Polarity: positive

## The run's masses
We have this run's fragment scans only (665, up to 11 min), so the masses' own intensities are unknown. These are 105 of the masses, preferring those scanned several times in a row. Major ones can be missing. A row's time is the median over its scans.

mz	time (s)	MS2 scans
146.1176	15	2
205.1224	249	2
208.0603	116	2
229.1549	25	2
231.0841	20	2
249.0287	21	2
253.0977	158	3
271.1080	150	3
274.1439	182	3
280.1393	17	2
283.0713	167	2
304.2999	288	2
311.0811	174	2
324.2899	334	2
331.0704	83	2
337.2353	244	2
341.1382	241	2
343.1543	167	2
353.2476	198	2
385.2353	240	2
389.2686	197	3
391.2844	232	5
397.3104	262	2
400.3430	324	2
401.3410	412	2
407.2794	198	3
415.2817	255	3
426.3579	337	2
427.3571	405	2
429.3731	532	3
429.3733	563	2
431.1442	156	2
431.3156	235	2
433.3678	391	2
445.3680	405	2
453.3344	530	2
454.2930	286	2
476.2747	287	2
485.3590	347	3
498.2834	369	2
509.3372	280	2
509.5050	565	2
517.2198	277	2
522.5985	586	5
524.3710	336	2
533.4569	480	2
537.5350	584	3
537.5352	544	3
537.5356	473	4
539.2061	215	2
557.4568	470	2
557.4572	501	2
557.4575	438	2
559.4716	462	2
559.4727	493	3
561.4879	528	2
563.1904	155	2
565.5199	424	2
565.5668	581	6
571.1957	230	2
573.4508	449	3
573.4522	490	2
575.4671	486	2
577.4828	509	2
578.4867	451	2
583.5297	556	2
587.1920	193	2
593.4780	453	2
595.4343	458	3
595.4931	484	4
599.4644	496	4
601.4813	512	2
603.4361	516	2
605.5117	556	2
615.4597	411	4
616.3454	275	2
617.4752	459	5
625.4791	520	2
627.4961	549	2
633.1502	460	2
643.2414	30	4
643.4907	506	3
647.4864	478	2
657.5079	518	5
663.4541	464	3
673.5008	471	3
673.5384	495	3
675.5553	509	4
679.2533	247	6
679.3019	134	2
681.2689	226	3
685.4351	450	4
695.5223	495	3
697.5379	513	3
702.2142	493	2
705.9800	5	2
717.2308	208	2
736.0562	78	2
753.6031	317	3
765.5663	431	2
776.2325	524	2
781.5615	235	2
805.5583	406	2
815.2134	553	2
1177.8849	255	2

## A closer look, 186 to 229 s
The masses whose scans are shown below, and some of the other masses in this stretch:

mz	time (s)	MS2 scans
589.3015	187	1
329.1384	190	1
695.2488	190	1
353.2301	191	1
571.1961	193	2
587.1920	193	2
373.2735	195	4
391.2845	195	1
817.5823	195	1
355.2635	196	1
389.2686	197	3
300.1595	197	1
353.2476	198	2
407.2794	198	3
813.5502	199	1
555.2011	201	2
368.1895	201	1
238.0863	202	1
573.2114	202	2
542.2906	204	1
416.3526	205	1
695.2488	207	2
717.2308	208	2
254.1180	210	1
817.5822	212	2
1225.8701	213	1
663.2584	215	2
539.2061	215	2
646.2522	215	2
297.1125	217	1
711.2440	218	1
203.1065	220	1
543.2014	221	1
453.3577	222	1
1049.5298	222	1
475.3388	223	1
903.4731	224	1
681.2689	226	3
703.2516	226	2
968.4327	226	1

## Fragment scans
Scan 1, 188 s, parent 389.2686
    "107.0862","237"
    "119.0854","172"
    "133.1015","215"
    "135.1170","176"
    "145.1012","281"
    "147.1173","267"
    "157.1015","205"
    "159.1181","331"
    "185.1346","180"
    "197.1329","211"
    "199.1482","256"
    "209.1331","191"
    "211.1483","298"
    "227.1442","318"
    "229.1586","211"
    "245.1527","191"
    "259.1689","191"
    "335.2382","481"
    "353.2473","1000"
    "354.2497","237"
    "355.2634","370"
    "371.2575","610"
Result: Ion formula C24H37O4+; adduct and structure open. (p = 1.00). Likely class: Steroids and steroid derivatives.
Annotated peaks:
- 107.0862 C8H11+
- 119.0854 C9H11+
- 133.1015 C10H13+
- 135.1170 C10H15+
- 145.1012 C11H13+
- 147.1173 C11H15+
- 157.1015 C12H13+
- 197.1329 C15H17+
- 199.1482 C15H19+
- 209.1331 C16H17+
- 211.1483 C16H19+
- 227.1442 C16H19O+
- 229.1586 C16H21O+
- 259.1689 C17H23O2+
- 335.2382 C24H31O+
- 353.2473 C24H33O2+
- 371.2575 C24H35O3+

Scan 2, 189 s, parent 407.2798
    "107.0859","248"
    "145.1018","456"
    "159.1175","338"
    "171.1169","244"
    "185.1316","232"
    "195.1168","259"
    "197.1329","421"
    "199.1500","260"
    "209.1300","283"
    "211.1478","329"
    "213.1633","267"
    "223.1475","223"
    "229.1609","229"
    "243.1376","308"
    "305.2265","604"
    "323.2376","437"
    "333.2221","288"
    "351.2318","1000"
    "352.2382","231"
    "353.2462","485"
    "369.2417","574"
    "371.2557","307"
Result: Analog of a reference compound (CCOC(=O)CCC(C)C1CCC2C3C(O)CC4CC(=O)CCC4(C)C3CC(=O)C12C); mass difference -26.0157, -C2H2. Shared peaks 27, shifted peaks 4. So [M+H]+ of C24H38O5. The scaffold is a hypothesis.
Annotated peaks:
- 107.0859 C8H11+
- 145.1018 C11H13+
- 159.1175 C12H15+
- 171.1169 C13H15+
- 195.1168 C15H15+
- 197.1329 C15H17+
- 211.1478 C16H19+
- 223.1475 C17H19+
- 305.2265 C23H29+
- 323.2376 C23H31O+

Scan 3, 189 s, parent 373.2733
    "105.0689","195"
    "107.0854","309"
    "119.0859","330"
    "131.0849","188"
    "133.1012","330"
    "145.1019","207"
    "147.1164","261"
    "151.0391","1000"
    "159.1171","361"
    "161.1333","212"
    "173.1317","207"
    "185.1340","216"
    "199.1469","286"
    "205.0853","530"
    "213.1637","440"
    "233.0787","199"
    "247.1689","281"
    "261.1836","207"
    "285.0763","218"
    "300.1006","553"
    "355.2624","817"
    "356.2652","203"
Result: [M+H-2H2O]+ of C24H40O5; probably cholic acid, CC(CCC(=O)O)C1CCC2C3C(O)CC4CC(O)CCC4(C)C3CC(O)C12C or a near isomer. (p = 0.82).
Annotated peaks:
- 107.0854 C8H11+
- 119.0859 C9H11+
- 131.0849 C10H11+
- 133.1012 C10H13+
- 145.1019 C11H13+
- 147.1164 C11H15+
- 151.0391 C8H7O3+
- 159.1171 C12H15+
- 161.1333 C12H17+
- 173.1317 C13H17+
- 205.0853 C12H13O3+
- 213.1637 C16H21+
- 247.1689 C16H23O2+
- 355.2624 C24H35O2+
Candidates for C24H40O5 [M+H-2H2O]+, with the chance of each:
- cholic acid, CC(CCC(=O)O)C1CCC2C3C(O)CC4CC(O)CCC4(C)C3CC(O)C12C 0.30
- CC(CCC(=O)O)C1CCC2C3CCC4(O)CC(O)CCC4(C)C3CC(O)C12C 0.06
- 1,3,12-Trihydroxycholan-24-oic acid, CC(CCC(=O)O)C1CCC2C3CCC4CC(O)CC(O)C4(C)C3CC(O)C12C 0.05
- 6a,12a-Dihydroxylithocholic acid, CC(CCC(=O)O)C1CCC2C3CC(O)C4CC(O)CCC4(C)C3CC(O)C12C 0.04
- none of these 0.55

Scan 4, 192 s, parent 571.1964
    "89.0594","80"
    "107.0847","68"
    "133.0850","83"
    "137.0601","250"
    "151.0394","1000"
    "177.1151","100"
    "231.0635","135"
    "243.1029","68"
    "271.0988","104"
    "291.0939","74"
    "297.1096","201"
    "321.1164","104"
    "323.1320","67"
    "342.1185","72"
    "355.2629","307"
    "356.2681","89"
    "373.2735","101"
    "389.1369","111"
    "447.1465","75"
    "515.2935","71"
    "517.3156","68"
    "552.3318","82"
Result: Fragments with one fitting formula: 137.0601 C8H9O2+, 89.0594 C4H9O2+.

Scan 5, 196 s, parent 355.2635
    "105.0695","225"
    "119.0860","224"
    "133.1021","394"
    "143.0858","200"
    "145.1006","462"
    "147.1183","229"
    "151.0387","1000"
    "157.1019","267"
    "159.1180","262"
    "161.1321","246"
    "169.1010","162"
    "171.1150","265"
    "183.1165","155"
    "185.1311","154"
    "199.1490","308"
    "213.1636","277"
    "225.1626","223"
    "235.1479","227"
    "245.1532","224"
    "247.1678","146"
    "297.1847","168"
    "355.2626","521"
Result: Ion formula C24H35O2+; adduct and structure open. Possibly formed in the source. (p = 0.99).
Annotated peaks:
- 105.0695 C8H9+
- 119.0860 C9H11+
- 133.1021 C10H13+
- 143.0858 C11H11+
- 145.1006 C11H13+
- 157.1019 C12H13+
- 159.1180 C12H15+
- 161.1321 C12H17+
- 169.1010 C13H13+
- 183.1165 C14H15+
- 199.1490 C15H19+
- 213.1636 C16H21+
- 245.1532 C16H21O2+
- 297.1847 C20H25O2+
- 355.2626 C24H35O2+ (precursor)

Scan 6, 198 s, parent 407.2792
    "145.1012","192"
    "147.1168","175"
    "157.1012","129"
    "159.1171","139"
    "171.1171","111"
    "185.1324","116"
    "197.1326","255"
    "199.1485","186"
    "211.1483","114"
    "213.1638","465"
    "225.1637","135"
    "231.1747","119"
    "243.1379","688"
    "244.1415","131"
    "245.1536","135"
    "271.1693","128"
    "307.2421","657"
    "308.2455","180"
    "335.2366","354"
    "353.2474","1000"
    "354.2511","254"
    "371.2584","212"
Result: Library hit: 3-alpha-7-beta-12-keto; C24H38O5; [M+H]+; C1(O)CCC2(C)C(C1)CC(O)C1C2CC(=O)C2(C)C(C(C)CCC(=O)O)CCC12.
Annotated peaks:
- 145.1012 C11H13+
- 147.1168 C11H15+
- 157.1012 C12H13+
- 159.1171 C12H15+
- 171.1171 C13H15+
- 185.1324 C14H17+
- 197.1326 C15H17+
- 199.1485 C15H19+
- 211.1483 C16H19+
- 213.1638 C16H21+
- 231.1747 C16H23O+
- 245.1536 C16H21O2+
- 307.2421 C23H31+
- 335.2366 C24H31O+
- 353.2474 C24H33O2+
- 371.2584 C24H35O3+

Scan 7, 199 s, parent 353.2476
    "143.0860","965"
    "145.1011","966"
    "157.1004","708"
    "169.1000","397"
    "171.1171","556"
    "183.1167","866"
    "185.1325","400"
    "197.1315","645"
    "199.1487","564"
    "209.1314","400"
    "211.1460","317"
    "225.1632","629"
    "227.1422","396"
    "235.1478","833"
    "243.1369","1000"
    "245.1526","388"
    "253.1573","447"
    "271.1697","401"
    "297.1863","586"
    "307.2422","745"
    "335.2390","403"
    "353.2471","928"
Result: Ion formula C24H33O2+; adduct and structure open. Possibly formed in the source. (p = 1.00).
Annotated peaks:
- 143.0860 C11H11+
- 145.1011 C11H13+
- 157.1004 C12H13+
- 171.1171 C13H15+
- 183.1167 C14H15+
- 185.1325 C14H17+
- 199.1487 C15H19+
- 225.1632 C17H21+
- 235.1478 C18H19+
- 271.1697 C18H23O2+
- 297.1863 C20H25O2+
- 307.2422 C23H31+
- 353.2471 C24H33O2+ (precursor)

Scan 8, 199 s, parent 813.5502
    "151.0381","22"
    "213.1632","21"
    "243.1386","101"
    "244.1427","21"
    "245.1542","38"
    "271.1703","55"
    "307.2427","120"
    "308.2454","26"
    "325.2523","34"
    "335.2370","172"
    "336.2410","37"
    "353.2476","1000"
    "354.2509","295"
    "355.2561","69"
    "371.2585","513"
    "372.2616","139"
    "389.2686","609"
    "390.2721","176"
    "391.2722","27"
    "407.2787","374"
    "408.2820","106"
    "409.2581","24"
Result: Elutes with scan 6, and the two masses fit one molecule, C24H38O5, as [M+H]+ there and [2M+H]+ here. The ion is then C48H77O10+.
Annotated peaks:
- 243.1386 C16H19O2+
- 271.1703 C18H23O2+
- 307.2427 C23H31+
- 335.2370 C24H31O+
- 353.2476 C24H33O2+
- 371.2585 C24H35O3+
- 389.2686 C24H37O4+
- 407.2787 C24H39O5+

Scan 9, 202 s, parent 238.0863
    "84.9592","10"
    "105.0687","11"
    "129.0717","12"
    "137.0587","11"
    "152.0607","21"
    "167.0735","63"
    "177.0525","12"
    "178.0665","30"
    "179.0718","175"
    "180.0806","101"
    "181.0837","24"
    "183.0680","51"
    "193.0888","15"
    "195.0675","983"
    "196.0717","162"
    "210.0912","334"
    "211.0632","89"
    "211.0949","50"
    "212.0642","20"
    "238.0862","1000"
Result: Likely formula C15H11NO2 ([M+H]+, ion C15H12NO2+). (p = 0.89).
Annotated peaks:
- 180.0806 C13H10N+
- 195.0675 C13H9NO+•
- 210.0912 C14H12NO+
- 238.0862 C15H12NO2+ (precursor)

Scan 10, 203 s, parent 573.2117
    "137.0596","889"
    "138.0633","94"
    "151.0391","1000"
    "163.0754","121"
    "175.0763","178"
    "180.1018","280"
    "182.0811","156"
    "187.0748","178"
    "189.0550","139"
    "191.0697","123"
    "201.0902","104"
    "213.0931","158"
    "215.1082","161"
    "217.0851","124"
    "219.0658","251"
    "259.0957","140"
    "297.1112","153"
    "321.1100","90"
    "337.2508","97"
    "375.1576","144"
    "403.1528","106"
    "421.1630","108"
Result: Best ion formula, uncertain: C33H33O9+. (p = 0.75).
Annotated peaks:
- 137.0596 C8H9O2+
- 151.0391 C8H7O3+
- 163.0754 C10H11O2+
- 175.0763 C11H11O2+
- 187.0748 C12H11O2+
- 189.0550 C11H9O3+
- 191.0697 C11H11O3+
- 217.0851 C13H13O3+
- 219.0658 C12H11O4+
- 259.0957 C15H15O4+
- 297.1112 C18H17O4+
- 403.1528 C25H23O5+

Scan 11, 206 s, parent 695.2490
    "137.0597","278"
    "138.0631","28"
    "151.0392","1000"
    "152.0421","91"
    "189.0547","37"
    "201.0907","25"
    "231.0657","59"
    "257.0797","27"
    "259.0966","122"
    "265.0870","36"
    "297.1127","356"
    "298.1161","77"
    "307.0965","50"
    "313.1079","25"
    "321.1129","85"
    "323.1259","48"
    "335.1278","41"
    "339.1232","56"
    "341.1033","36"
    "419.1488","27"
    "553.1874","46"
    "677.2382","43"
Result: Ion formula C40H39O11+; adduct and structure open. (p = 0.95).
Annotated peaks:
- 137.0597 C8H9O2+
- 151.0392 C8H7O3+
- 231.0657 C13H11O4+
- 259.0966 C15H15O4+
- 297.1127 C18H17O4+
- 307.0965 C19H15O4+
- 321.1129 C20H17O4+
- 335.1278 C21H19O4+
- 339.1232 C20H19O5+
- 553.1874 C33H29O8+
- 677.2382 C40H37O10+

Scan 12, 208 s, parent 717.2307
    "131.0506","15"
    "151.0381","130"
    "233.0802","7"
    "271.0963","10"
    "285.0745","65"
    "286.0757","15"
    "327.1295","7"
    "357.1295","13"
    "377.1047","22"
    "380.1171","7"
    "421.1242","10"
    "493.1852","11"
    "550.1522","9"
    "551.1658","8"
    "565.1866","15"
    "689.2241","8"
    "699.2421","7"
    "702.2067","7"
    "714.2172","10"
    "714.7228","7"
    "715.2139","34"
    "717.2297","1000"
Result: Ion formula C40H38NaO11+; adduct and structure open. This ion alone may not settle the call.

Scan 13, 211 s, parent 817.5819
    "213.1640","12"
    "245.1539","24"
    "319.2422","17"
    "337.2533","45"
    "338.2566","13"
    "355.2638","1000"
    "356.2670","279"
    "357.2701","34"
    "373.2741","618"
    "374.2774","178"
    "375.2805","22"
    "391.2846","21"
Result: Ion formula C48H81O10+; adduct and structure open. (p = 1.00).
Annotated peaks:
- 337.2533 C24H33O+
- 355.2638 C24H35O2+
- 373.2741 C24H37O3+

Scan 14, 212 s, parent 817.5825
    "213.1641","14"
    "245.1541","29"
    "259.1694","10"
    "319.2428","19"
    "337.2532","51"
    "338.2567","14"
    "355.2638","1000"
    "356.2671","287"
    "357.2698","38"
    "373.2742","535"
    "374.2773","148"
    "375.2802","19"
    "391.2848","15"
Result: Ion formula C48H81O10+; adduct and structure open. (p = 1.00).
Annotated peaks:
- 337.2532 C24H33O+
- 355.2638 C24H35O2+
- 373.2742 C24H37O3+

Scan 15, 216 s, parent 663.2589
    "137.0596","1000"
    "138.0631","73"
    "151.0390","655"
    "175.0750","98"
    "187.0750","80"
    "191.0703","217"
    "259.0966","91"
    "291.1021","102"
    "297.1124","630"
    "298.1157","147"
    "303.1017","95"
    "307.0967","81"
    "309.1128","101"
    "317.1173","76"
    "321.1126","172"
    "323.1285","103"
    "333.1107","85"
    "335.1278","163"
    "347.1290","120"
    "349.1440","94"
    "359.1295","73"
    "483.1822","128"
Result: Best ion formula, uncertain: C40H39O9+. (p = 0.59).
Annotated peaks:
- 137.0596 C8H9O2+
- 151.0390 C8H7O3+
- 175.0750 C11H11O2+
- 187.0750 C12H11O2+
- 191.0703 C11H11O3+
- 259.0966 C15H15O4+
- 291.1021 C19H15O3+
- 297.1124 C18H17O4+
- 303.1017 C20H15O3+
- 307.0967 C19H15O4+
- 309.1128 C19H17O4+
- 317.1173 C21H17O3+
- 321.1126 C20H17O4+
- 323.1285 C20H19O4+
- 335.1278 C21H19O4+
- 347.1290 C22H19O4+
- 349.1440 C22H21O4+
- 359.1295 C23H19O4+
- 483.1822 C30H27O6+

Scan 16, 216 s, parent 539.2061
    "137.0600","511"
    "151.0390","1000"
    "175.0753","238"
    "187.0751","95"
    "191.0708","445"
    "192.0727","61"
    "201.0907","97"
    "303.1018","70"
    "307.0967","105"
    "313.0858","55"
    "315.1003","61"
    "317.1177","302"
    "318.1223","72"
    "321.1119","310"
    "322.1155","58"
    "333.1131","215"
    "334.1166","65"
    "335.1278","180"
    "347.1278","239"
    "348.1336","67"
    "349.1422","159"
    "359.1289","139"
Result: Fragments with one fitting formula: 137.0600 C8H9O2+. Ranked ion formulas (unconfirmed): C25H35N2O9S+, score 0.29.

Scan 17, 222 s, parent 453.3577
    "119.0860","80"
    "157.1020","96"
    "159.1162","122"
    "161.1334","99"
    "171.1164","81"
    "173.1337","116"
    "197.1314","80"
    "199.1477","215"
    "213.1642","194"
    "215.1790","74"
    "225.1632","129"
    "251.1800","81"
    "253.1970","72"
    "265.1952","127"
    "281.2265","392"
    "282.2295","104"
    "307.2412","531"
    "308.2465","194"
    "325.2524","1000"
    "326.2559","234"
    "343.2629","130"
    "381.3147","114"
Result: Ion formula C27H49O5+; adduct and structure open. Some main peaks are unassigned, so the spectrum may be mixed.

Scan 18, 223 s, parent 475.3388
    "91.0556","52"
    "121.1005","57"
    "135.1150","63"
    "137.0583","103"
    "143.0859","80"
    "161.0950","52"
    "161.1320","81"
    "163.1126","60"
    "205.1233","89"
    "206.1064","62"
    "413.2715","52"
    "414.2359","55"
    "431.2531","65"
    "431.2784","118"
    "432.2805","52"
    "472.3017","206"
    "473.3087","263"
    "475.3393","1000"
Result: Ion formula C27H48NaO5+; adduct and structure open. This ion alone may not settle the call.

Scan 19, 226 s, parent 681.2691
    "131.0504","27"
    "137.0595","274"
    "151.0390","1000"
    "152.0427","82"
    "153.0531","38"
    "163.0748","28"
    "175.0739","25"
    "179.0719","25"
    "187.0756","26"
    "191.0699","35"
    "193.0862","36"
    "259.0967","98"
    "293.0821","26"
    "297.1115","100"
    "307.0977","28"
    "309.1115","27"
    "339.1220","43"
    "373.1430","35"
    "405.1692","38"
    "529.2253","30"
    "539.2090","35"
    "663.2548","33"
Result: Tentatively Ramonanin B, (rel)-, C=C1C(c2ccc(O)c(OC)c2)OC(c2ccc(O)c(OC)c2)C12CCC1=C(C2)C(c2ccc(O)c(OC)c2)OC1c1ccc(O)c(OC)c1 (C40H40O10, [M+H]+). (p = 0.69).
Annotated peaks:
- 137.0595 C8H9O2+
- 151.0390 C8H7O3+
- 259.0967 C15H15O4+
- 297.1115 C18H17O4+
- 339.1220 C20H19O5+
Candidates for C40H40O10 [M+H]+, with the chance of each:
- Ramonanin B, (rel)-, C=C1C(c2ccc(O)c(OC)c2)OC(c2ccc(O)c(OC)c2)C12CCC1=C(C2)C(c2ccc(O)c(OC)c2)OC1c1ccc(O)c(OC)c1 0.69
- none of these 0.31

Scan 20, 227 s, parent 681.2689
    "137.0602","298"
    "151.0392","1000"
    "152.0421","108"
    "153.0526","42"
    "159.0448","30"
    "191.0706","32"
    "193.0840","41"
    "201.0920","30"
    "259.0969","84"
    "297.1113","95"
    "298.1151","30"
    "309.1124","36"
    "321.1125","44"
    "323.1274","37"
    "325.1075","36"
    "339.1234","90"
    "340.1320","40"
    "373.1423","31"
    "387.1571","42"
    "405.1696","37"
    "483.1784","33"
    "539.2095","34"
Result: Tentatively Ramonanin B, (rel)-, C=C1C(c2ccc(O)c(OC)c2)OC(c2ccc(O)c(OC)c2)C12CCC1=C(C2)C(c2ccc(O)c(OC)c2)OC1c1ccc(O)c(OC)c1 (C40H40O10, [M+H]+). (p = 0.68).
Annotated peaks:
- 137.0602 C8H9O2+
- 151.0392 C8H7O3+
- 259.0969 C15H15O4+
- 297.1113 C18H17O4+
- 321.1125 C20H17O4+
- 339.1234 C20H19O5+
Candidates for C40H40O10 [M+H]+, with the chance of each:
- Ramonanin B, (rel)-, C=C1C(c2ccc(O)c(OC)c2)OC(c2ccc(O)c(OC)c2)C12CCC1=C(C2)C(c2ccc(O)c(OC)c2)OC1c1ccc(O)c(OC)c1 0.68
- none of these 0.32

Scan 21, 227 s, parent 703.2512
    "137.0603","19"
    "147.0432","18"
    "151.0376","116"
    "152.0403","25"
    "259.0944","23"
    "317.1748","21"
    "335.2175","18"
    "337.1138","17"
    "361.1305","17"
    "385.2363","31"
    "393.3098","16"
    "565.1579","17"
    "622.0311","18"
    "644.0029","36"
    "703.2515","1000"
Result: Comes out with scan 19, and the two masses fit one molecule, C40H40O10, as [M+H]+ there and [M+Na]+ here. The ion is then C40H40NaO10+.
Annotated peaks:
- 137.0603 C8H9O2+
- 147.0432 C9H7O2+
- 151.0376 C6H8NaO3+
- 259.0944 C13H16NaO4+
- 317.1748 C19H25O4+
- 337.1138 C13H21O10+
- 703.2515 C40H40NaO10+ (precursor)
Candidates for C40H40O10 [M+Na]+, with the chance of each:
- Ramonanin B, (rel)-, C=C1C(c2ccc(O)c(OC)c2)OC(c2ccc(O)c(OC)c2)C12CCC1=C(C2)C(c2ccc(O)c(OC)c2)OC1c1ccc(O)c(OC)c1 0.27
- C=C1C(c2ccc(O)c(OC)c2)OC(c2ccc(O)c(OC)c2)C12CCC1=C(C2)C(c2ccc(O)c(CO)c2)OC1c1ccc(O)c(CO)c1 0.03
- none of these 0.70

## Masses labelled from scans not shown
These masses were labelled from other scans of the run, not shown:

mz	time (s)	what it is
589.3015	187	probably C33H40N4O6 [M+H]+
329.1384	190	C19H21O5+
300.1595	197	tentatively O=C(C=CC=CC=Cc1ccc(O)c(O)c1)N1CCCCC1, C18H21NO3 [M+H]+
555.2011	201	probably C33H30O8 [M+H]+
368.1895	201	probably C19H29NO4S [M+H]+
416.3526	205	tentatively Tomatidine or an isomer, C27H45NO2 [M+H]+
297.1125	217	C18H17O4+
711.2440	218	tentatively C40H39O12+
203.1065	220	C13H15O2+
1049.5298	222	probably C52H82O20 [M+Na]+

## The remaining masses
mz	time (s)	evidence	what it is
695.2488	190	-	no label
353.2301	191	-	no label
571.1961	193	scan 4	no label
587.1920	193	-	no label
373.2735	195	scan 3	likely cholic acid or an isomer, C24H40O5 [M+H-2H2O]+
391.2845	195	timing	probably [M+H-H2O]+ of the molecule that gives 373.2735 (likely cholic acid or an isomer)
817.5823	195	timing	probably [2M+H]+ of the molecule that gives 373.2735 (likely cholic acid or an isomer)
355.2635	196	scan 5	C24H35O2+
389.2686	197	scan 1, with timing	probably [M+H-H2O]+ of the molecule that gives 407.2794 (putatively 3-alpha-7-beta-12-keto)
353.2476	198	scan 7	C24H33O2+
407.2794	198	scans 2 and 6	putatively 3-alpha-7-beta-12-keto, C24H38O5 [M+H]+
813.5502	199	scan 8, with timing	probably [2M+H]+ of the molecule that gives 407.2794 (putatively 3-alpha-7-beta-12-keto)
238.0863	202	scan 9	probably C15H11NO2 [M+H]+
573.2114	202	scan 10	tentatively C33H33O9+
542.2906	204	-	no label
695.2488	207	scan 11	C40H39O11+
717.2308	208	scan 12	probably C40H38NaO11+
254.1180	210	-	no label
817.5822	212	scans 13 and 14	C48H81O10+
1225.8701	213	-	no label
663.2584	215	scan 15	tentatively C40H39O9+
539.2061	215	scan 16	no label
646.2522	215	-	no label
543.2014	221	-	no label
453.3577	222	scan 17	probably C27H49O5+ (the spectrum may be mixed)
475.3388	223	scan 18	probably C27H48NaO5+
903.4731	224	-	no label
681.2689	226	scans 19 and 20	tentatively Ramonanin B, (rel)-, C40H40O10 [M+H]+
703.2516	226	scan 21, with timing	probably [M+Na]+ of the molecule that gives 681.2689 (tentatively Ramonanin B, (rel)-)
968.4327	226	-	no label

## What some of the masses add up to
- At 195 s, 3 masses probably come from one molecule, likely cholic acid or an isomer (C24H40O5): 373.2735 [M+H-2H2O]+, 391.2845 [M+H-H2O]+ and 817.5823 [2M+H]+.
- At 198 s, 3 masses probably come from one molecule, putatively 3-alpha-7-beta-12-keto (C24H38O5): 407.2794 [M+H]+, 389.2686 [M+H-H2O]+ and 813.5502 [2M+H]+.
- At 226 s, 2 masses probably come from one molecule, tentatively Ramonanin B, (rel)- (C40H40O10): 681.2689 [M+H]+ and 703.2516 [M+Na]+.